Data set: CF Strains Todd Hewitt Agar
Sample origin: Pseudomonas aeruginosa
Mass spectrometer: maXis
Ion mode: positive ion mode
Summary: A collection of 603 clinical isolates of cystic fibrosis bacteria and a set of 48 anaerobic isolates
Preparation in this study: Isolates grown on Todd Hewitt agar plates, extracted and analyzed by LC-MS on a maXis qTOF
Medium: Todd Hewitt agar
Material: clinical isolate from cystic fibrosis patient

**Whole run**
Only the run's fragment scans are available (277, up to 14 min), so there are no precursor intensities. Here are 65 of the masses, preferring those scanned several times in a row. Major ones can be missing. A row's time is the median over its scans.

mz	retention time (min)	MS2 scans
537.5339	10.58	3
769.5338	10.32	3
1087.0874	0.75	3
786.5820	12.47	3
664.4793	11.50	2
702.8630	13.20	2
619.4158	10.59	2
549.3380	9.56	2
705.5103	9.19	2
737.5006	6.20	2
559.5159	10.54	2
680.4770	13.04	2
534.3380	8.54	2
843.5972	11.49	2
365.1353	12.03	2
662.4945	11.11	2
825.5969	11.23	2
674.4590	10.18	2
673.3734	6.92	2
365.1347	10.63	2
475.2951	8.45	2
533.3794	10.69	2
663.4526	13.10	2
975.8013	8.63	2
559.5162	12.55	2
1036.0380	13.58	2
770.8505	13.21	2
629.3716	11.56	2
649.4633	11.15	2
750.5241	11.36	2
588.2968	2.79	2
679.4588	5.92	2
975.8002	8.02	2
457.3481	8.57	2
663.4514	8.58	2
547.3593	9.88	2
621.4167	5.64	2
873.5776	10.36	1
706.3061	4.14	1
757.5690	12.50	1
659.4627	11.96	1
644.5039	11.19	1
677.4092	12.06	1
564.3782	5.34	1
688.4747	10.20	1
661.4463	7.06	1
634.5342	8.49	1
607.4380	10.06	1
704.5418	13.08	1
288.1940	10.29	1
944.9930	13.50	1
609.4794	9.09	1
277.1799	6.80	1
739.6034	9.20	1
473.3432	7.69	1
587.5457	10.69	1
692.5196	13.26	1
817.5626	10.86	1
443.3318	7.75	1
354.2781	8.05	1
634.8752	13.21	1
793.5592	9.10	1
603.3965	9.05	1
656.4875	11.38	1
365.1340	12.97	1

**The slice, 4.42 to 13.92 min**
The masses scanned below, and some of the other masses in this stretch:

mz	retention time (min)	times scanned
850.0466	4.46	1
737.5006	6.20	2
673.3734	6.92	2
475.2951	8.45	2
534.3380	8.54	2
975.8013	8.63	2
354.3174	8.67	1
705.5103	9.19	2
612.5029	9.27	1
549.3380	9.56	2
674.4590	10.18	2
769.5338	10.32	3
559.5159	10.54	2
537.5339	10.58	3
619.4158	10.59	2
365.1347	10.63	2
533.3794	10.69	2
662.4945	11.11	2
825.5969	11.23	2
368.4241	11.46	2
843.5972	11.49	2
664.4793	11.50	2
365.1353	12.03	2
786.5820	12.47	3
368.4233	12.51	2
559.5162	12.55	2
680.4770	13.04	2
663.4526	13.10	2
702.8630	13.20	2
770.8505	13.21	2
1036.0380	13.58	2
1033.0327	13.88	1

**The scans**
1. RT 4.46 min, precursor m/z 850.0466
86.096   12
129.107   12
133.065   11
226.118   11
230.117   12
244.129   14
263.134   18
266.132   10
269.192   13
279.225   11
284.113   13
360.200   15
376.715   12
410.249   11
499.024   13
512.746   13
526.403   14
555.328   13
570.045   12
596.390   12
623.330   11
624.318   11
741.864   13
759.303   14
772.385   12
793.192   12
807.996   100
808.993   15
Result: Neutral losses: C3H6 to 807.996. By mass alone: 86.096 C5H12N+. No formula scored well. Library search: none.

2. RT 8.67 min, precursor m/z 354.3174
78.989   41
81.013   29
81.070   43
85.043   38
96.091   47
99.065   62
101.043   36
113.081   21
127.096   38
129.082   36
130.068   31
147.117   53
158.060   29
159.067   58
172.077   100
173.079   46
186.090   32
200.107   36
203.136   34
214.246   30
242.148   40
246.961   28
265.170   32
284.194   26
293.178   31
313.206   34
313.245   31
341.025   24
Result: By mass alone: 147.117 C11H15+, 99.065 C3H7N4+, 81.070 C6H9+. No formula scored well. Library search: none.

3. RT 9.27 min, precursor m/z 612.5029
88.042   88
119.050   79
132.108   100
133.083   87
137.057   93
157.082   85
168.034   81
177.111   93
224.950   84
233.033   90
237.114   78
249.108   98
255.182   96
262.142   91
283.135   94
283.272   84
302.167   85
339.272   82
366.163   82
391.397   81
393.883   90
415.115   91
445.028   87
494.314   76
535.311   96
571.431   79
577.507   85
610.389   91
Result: Ion formula probably C32H70NO9+. The call may need more than this one scan. Some main peaks are unassigned, so the spectrum may be mixed.

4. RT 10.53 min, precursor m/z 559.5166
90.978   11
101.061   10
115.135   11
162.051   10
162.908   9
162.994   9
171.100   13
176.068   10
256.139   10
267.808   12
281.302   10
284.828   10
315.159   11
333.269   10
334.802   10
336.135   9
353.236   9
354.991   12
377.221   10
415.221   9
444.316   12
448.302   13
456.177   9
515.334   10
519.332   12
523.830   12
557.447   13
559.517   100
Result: Ion formula probably C34H68N2NaO2+. Another ion of the same compound would help confirm this.

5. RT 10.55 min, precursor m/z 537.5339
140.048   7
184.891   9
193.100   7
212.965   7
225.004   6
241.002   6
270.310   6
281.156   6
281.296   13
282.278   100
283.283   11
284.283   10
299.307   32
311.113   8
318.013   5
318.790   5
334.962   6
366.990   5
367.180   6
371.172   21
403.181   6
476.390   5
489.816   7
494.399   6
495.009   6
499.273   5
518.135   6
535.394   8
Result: Ion formula probably C34H69N2O2+.
Peak formulas, by exact mass: m/z 281.296 C18H37N2+; m/z 282.278 C18H36NO+; m/z 299.307 C18H39N2O+
Chance of each structure for C34H68N2O2 [M+H]+: 38% N-[2-(hexadecanoylamino)ethyl]hexadecanamide, CCCCCCCCCCCCCCCC(=O)NCCNC(=O)CCCCCCCCCCCCCCC; 62% none of these

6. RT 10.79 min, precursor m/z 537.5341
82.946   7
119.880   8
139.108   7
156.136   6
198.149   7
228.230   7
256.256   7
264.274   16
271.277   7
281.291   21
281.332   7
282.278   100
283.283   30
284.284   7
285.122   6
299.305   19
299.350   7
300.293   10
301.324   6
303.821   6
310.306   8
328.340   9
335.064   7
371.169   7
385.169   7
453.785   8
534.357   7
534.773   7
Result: Ion formula probably C34H69N2O2+.
Peak formulas, by exact mass: m/z 198.149 C11H20NO2+; m/z 228.230 C14H30NO+; m/z 282.278 C18H36NO+; m/z 299.305 C18H39N2O+
Chance of each structure for C34H68N2O2 [M+H]+: 20% N-[2-(hexadecanoylamino)ethyl]hexadecanamide, CCCCCCCCCCCCCCCC(=O)NCCNC(=O)CCCCCCCCCCCCCCC; 80% none of these

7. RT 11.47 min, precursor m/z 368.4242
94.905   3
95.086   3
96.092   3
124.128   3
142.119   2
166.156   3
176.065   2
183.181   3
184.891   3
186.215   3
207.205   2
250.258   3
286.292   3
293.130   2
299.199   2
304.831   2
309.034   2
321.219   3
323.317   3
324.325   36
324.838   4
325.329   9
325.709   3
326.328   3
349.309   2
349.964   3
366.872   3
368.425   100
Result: Ion formula probably C25H54N+. A better scan would help confirm this.

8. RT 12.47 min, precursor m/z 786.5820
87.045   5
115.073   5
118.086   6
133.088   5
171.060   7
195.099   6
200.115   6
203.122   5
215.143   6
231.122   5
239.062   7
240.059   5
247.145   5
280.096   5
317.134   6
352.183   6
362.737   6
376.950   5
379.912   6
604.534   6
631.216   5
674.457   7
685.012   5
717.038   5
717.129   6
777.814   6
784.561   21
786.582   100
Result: By mass alone: 118.086 C5H12NO2+, 87.045 C4H7O2+. No formula scored well. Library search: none.

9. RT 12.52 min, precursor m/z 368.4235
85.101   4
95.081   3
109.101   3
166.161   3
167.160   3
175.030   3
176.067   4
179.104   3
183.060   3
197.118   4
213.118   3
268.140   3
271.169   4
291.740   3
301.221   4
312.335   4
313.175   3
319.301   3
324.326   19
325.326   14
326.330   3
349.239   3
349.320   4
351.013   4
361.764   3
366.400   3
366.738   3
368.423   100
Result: By mass alone: 109.101 C8H13+, 85.101 C6H13+. No formula scored well. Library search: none.

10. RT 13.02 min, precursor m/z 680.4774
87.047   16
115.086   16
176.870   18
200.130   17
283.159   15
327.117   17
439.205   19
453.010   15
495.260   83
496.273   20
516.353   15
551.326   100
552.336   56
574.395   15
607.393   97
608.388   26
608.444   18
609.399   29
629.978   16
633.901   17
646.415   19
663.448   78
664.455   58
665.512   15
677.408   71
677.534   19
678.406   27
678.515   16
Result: Ion formula probably C42H67NO4P+.
Peak formulas, by exact mass: m/z 439.205 C26H32O4P+; m/z 495.260 C30H40O4P+; m/z 551.326 C34H48O4P+; m/z 574.395 C34H57NO4P+; m/z 607.393 C38H56O4P+ loss of C4H11N; m/z 608.388 C37H55NO4P+ loss of C5H12; m/z 663.448 C42H64O4P+ loss of NH3

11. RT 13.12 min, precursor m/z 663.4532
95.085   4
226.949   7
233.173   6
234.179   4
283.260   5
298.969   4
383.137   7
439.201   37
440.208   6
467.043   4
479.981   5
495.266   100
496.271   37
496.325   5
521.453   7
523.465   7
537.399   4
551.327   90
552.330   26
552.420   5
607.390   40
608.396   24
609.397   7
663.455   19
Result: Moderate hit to Tris(2,4-di-tert-butylphenyl)phosphate, CC(C)(C)c1ccc(OP(=O)(Oc2ccc(C(C)(C)C)cc2C(C)(C)C)Oc2ccc(C(C)(C)C)cc2C(C)(C)C)c(C(C)(C)C)c1; C42H63O4P as [M+H]+. The formula is firmer than the structure. Compound class: Organic acids and derivatives / Organic phosphoric acids and derivatives.
Peak formulas, by exact mass: m/z 383.137 C22H24O4P+; m/z 439.201 C26H32O4P+; m/z 495.266 C30H40O4P+; m/z 551.327 C34H48O4P+; m/z 607.390 C38H56O4P+ loss of C4H8; m/z 663.455 precursor

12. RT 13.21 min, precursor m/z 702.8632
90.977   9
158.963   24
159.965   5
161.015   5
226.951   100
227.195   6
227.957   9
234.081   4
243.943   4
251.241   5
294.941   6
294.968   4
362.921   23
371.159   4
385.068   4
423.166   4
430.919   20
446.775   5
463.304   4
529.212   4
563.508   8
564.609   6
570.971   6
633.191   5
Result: Likely salt cluster ion. A better scan would help confirm this.

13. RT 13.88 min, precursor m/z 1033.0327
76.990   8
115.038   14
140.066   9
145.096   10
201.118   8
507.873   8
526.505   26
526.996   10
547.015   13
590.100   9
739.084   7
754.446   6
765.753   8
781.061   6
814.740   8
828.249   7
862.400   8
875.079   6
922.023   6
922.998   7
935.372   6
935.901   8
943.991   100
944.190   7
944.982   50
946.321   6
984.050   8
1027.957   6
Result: By mass alone: 145.096 C6H13N2O2+, 115.038 C5H7O3+. No formula scored well. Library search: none.

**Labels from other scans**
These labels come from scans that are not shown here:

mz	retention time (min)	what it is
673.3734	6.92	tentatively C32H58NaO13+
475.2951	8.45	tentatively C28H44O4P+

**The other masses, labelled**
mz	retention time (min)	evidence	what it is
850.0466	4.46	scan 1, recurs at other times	unassigned (perhaps background, or a peak's tail)
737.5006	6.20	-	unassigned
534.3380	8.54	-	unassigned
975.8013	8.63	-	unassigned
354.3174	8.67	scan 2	unassigned
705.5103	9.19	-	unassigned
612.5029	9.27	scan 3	tentatively C32H70NO9+ (the spectrum may be mixed)
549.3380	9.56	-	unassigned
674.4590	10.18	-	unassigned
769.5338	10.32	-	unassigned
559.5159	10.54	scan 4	tentatively C34H68N2NaO2+
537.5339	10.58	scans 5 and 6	tentatively C34H69N2O2+
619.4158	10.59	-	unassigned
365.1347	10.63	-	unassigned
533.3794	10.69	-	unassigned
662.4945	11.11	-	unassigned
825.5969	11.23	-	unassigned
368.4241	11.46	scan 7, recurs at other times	tentatively C25H54N+ (perhaps background, or a peak's tail)
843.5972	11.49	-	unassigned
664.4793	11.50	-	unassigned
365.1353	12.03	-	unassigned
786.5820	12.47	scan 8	unassigned
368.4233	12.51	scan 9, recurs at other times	unassigned (perhaps background, or a peak's tail)
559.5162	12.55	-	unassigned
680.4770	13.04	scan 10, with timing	probably [M+NH4]+ of the molecule that gives 663.4526 (tentatively Tris(2,4-di-tert-butylphenyl)phosphate or an isomer), usually a lab contaminant
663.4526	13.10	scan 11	tentatively Tris(2,4-di-tert-butylphenyl)phosphate or an isomer, C42H63O4P [M+H]+, usually a lab contaminant
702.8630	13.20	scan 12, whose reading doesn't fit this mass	unassigned
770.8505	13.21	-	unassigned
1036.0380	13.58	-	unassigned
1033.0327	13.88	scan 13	unassigned

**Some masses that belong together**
- At 13.10 min, 2 masses probably come from one molecule, tentatively Tris(2,4-di-tert-butylphenyl)phosphate or an isomer (C42H63O4P), usually a lab contaminant: 663.4526 [M+H]+ and 680.4770 [M+NH4]+.